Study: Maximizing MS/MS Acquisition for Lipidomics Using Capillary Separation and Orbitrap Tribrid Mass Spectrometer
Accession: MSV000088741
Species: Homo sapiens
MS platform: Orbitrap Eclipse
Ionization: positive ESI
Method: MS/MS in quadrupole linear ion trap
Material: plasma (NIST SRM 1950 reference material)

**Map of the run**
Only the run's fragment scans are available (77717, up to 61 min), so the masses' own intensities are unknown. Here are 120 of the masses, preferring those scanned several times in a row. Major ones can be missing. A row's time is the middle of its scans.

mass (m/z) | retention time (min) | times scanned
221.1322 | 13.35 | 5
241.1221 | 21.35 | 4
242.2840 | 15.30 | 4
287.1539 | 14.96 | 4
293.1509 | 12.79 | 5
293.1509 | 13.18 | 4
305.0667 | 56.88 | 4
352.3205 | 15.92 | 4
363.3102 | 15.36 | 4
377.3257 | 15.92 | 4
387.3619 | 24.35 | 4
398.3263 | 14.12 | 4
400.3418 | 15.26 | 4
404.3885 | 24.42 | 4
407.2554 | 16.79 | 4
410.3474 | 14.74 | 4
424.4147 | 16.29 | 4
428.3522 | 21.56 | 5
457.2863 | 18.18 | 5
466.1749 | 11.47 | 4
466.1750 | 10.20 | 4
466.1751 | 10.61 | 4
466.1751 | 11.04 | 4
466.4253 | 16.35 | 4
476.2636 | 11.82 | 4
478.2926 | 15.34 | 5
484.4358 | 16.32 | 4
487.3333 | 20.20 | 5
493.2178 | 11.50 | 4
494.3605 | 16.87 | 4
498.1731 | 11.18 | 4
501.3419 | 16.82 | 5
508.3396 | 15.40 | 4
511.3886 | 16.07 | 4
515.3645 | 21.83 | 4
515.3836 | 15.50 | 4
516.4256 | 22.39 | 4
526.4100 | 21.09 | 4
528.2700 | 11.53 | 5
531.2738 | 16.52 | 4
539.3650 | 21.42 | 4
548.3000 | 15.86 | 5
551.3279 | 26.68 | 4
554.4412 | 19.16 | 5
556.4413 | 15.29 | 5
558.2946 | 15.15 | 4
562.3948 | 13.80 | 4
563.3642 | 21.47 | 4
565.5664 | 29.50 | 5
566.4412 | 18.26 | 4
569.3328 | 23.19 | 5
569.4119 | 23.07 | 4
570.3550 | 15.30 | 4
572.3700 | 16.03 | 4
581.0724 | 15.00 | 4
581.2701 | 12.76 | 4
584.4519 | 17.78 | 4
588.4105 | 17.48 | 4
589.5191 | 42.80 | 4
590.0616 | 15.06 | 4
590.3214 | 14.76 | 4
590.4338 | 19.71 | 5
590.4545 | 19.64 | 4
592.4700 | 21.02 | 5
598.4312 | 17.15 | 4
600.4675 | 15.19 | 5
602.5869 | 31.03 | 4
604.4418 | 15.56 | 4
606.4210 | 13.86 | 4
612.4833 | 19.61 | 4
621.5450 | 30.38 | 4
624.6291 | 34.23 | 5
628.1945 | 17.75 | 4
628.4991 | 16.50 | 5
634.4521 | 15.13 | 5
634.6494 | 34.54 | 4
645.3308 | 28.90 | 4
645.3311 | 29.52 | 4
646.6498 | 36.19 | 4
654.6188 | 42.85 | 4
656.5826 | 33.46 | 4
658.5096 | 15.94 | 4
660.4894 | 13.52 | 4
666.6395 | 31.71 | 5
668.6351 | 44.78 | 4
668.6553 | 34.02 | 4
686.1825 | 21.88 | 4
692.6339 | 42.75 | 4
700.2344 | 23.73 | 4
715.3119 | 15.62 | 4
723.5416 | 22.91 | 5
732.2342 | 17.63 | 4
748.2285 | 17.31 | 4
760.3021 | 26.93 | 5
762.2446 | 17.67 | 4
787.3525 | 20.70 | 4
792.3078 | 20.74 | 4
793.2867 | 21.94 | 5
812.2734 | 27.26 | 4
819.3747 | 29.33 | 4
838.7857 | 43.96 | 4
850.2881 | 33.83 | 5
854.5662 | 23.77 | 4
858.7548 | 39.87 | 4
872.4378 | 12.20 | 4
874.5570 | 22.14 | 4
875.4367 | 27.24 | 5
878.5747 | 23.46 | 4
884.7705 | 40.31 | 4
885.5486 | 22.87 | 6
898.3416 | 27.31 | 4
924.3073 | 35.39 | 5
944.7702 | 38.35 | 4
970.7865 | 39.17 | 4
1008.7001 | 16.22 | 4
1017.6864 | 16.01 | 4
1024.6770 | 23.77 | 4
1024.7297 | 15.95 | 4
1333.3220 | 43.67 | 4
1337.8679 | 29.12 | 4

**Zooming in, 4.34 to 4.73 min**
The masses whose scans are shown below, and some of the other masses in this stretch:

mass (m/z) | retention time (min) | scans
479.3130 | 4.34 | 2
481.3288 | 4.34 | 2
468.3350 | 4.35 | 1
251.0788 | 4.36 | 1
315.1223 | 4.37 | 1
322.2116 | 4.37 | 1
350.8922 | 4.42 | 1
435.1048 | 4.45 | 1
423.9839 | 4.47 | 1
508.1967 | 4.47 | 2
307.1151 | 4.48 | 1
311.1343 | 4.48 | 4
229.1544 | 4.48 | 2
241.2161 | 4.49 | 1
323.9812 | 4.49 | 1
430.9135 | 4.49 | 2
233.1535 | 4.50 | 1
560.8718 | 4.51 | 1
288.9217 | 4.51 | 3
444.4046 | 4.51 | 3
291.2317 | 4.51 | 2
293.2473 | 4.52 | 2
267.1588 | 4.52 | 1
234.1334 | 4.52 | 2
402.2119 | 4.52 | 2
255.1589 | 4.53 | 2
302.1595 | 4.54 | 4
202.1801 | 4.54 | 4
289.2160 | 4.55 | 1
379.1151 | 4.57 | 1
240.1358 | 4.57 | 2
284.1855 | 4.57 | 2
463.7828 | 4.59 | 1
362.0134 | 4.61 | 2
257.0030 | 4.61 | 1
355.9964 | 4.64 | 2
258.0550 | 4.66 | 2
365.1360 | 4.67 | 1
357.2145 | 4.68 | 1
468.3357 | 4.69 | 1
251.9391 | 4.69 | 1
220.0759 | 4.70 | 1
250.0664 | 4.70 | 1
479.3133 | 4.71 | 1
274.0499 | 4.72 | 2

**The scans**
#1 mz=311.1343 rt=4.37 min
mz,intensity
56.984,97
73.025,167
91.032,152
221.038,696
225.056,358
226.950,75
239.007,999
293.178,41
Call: Likely siloxane background ion. A better scan would help confirm this. Estimated probability 0.93.

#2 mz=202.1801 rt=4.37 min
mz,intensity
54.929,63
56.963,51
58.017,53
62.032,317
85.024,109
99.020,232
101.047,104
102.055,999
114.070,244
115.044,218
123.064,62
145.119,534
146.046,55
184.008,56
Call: Tentative composition C11H24NO2+.

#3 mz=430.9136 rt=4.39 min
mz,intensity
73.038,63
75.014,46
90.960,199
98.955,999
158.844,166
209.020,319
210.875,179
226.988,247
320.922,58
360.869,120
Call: Likely salt cluster ion. A better scan would help confirm this. Estimated probability 0.78.

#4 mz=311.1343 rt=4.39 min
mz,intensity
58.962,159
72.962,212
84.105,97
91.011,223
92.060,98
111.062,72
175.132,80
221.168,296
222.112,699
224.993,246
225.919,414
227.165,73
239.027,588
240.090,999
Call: Likely siloxane background ion. A better scan would help confirm this. Estimated probability 0.93.

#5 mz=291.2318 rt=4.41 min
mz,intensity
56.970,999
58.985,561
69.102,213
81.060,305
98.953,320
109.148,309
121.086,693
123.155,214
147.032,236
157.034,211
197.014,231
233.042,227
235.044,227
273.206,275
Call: Tentative composition C19H31O2+. Some main peaks are unassigned, so the spectrum may be mixed.

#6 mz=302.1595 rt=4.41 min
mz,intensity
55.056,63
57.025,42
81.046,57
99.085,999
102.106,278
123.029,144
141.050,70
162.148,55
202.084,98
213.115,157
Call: The ion is C14H24NO6+. A better scan would help confirm this. Some main peaks are unassigned, so the spectrum may be mixed.

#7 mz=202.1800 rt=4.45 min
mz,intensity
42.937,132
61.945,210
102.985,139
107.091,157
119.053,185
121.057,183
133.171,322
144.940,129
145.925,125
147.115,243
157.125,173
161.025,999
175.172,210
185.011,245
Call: Tentative composition C11H24NO2+. Some main peaks are unassigned, so the spectrum may be mixed.

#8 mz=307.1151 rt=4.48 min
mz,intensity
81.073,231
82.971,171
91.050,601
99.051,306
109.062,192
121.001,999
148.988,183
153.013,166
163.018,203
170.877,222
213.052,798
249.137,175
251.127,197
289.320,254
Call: Tentative composition C14H20NaO6+.

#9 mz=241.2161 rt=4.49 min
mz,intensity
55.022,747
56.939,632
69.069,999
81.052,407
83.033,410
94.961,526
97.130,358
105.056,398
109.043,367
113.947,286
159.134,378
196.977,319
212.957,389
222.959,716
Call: Tentative composition C15H29O2+. Some main peaks are unassigned, so the spectrum may be mixed.

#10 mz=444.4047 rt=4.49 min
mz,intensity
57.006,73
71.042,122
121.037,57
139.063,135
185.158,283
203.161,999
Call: Tentative composition C26H54NO4+. A better scan would help confirm this. Some main peaks are unassigned, so the spectrum may be mixed.

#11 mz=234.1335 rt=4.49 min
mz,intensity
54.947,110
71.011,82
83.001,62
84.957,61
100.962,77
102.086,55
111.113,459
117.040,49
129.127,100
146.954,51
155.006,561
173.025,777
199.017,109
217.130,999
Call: Tentative composition C10H20NO5+. Some main peaks are unassigned, so the spectrum may be mixed.

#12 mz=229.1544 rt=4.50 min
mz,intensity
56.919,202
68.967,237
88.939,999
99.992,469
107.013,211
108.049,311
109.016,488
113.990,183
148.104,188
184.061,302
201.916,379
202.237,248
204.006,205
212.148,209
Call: Tentative composition C11H21N2O3+. A better scan would help confirm this. Some main peaks are unassigned, so the spectrum may be mixed.

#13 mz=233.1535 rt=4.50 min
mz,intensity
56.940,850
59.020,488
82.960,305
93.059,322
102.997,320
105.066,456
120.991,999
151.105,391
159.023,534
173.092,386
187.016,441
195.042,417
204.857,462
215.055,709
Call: Tentative composition C15H21O2+. Some main peaks are unassigned, so the spectrum may be mixed.

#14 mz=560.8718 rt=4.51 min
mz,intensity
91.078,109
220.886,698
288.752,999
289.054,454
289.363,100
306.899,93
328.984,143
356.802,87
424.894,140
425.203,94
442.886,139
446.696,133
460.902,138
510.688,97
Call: Likely inorganic or metal-containing ion. Estimated probability 0.65.

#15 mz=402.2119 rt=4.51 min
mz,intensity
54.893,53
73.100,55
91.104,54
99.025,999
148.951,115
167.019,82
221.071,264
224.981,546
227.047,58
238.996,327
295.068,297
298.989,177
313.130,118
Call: Likely siloxane background ion. A better scan would help confirm this. Estimated probability 0.93.

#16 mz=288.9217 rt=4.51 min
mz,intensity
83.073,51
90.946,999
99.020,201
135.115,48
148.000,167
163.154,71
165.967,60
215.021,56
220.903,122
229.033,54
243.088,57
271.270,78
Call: Likely inorganic or metal-containing ion. A better scan would help confirm this. Estimated probability 0.78.

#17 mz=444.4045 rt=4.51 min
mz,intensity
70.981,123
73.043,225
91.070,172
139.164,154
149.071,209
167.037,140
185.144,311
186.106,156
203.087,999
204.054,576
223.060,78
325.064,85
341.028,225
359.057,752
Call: Tentative composition C26H54NO4+. A better scan would help confirm this. Some main peaks are unassigned, so the spectrum may be mixed.

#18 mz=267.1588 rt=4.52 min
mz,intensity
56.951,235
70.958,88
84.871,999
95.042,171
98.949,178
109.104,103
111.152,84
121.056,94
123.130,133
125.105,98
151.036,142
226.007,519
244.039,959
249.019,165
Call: Unassigned.

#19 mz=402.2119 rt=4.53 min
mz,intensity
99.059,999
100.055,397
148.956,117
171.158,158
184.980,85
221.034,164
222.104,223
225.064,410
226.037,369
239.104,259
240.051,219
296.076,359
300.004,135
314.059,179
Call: Likely siloxane background ion. A better scan would help confirm this. Estimated probability 0.93.

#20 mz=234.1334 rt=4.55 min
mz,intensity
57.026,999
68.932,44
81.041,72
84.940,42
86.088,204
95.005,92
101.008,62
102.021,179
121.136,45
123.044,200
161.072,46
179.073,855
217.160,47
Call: Tentative composition C10H20NO5+. A better scan would help confirm this. Some main peaks are unassigned, so the spectrum may be mixed.

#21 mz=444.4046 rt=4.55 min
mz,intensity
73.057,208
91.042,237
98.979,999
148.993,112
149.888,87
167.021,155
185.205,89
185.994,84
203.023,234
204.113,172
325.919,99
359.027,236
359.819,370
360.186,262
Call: Tentative composition C26H54NO4+. Some main peaks are unassigned, so the spectrum may be mixed.

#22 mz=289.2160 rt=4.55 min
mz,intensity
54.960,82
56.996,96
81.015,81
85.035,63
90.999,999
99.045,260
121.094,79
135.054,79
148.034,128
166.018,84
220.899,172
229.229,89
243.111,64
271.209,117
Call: Tentative composition C19H29O2+. Some main peaks are unassigned, so the spectrum may be mixed.

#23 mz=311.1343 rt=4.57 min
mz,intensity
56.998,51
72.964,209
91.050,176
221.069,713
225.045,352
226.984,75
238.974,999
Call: Likely siloxane background ion. A better scan would help confirm this. Estimated probability 0.93.

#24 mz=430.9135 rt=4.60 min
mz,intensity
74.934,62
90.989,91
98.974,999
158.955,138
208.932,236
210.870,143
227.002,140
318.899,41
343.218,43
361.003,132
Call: Likely salt cluster ion. A better scan would help confirm this. Estimated probability 0.77.

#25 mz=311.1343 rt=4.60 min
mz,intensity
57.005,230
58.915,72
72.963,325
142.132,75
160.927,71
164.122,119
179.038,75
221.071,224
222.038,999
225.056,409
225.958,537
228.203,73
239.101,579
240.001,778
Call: Likely siloxane background ion. A better scan would help confirm this. Estimated probability 0.93.

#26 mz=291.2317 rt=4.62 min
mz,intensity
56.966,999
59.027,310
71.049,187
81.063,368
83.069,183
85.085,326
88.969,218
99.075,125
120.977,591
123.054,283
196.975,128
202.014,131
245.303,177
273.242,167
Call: Tentative composition C19H31O2+. Some main peaks are unassigned, so the spectrum may be mixed.

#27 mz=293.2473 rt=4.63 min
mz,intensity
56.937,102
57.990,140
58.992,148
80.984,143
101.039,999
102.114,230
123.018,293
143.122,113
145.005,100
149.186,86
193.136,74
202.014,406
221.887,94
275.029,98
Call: Tentative composition C19H33O2+. Some main peaks are unassigned, so the spectrum may be mixed.

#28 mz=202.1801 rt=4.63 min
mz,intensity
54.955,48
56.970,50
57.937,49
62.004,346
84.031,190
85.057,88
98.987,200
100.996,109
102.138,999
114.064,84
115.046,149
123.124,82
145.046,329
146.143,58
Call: Tentative composition C11H24NO2+. Some main peaks are unassigned, so the spectrum may be mixed.

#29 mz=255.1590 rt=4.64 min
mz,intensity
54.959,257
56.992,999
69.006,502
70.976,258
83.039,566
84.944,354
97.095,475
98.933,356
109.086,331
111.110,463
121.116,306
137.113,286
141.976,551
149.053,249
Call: No annotation.

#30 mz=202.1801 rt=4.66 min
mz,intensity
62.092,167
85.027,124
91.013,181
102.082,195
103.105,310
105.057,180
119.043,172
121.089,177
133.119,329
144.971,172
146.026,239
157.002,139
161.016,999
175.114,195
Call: Tentative composition C11H24NO2+. Some main peaks are unassigned, so the spectrum may be mixed.

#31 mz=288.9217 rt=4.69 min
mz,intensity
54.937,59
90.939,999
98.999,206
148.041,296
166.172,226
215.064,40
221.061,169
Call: Likely inorganic or metal-containing ion. A better scan would help confirm this. Estimated probability 0.78.

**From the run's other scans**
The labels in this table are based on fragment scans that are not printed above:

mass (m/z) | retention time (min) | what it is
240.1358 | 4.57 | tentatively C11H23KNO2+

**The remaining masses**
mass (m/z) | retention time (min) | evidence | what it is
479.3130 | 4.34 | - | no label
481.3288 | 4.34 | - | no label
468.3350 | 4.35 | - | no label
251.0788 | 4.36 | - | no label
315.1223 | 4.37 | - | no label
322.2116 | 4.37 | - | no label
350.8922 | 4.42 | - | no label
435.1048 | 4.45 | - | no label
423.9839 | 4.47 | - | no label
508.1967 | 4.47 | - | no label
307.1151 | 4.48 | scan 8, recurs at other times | tentatively C14H20NaO6+ (perhaps background, or a peak's tail)
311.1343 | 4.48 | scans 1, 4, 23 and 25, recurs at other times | probably a siloxane background ion (perhaps background, or a peak's tail)
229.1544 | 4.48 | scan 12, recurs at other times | tentatively C11H21N2O3+ (the spectrum may be mixed) (perhaps background, or a peak's tail)
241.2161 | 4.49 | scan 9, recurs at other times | tentatively C15H29O2+ (the spectrum may be mixed) (perhaps background, or a peak's tail)
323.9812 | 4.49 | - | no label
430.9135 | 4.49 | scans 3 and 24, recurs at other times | probably a salt cluster ion (perhaps background, or a peak's tail)
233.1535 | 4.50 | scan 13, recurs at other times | tentatively C15H21O2+ (the spectrum may be mixed) (perhaps background, or a peak's tail)
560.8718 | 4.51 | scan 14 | probably an inorganic or metal-containing ion
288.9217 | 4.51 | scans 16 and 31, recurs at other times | probably an inorganic or metal-containing ion (perhaps background, or a peak's tail)
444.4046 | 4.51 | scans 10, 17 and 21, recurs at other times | tentatively C26H54NO4+ (the spectrum may be mixed) (perhaps background, or a peak's tail)
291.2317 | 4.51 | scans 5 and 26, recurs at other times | tentatively C19H31O2+ (the spectrum may be mixed) (perhaps background, or a peak's tail)
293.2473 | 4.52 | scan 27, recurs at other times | tentatively C19H33O2+ (the spectrum may be mixed) (perhaps background, or a peak's tail)
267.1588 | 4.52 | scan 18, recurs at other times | no label (perhaps background, or a peak's tail)
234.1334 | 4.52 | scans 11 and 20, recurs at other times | tentatively C10H20NO5+ (the spectrum may be mixed) (perhaps background, or a peak's tail)
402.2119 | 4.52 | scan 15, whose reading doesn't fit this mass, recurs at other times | no label (perhaps background, or a peak's tail)
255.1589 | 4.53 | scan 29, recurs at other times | no label (perhaps background, or a peak's tail)
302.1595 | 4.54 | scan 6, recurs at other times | probably C14H24NO6+ (the spectrum may be mixed) (perhaps background, or a peak's tail)
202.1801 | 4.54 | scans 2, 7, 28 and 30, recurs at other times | tentatively C11H24NO2+ (perhaps background, or a peak's tail)
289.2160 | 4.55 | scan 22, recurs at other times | tentatively C19H29O2+ (the spectrum may be mixed) (perhaps background, or a peak's tail)
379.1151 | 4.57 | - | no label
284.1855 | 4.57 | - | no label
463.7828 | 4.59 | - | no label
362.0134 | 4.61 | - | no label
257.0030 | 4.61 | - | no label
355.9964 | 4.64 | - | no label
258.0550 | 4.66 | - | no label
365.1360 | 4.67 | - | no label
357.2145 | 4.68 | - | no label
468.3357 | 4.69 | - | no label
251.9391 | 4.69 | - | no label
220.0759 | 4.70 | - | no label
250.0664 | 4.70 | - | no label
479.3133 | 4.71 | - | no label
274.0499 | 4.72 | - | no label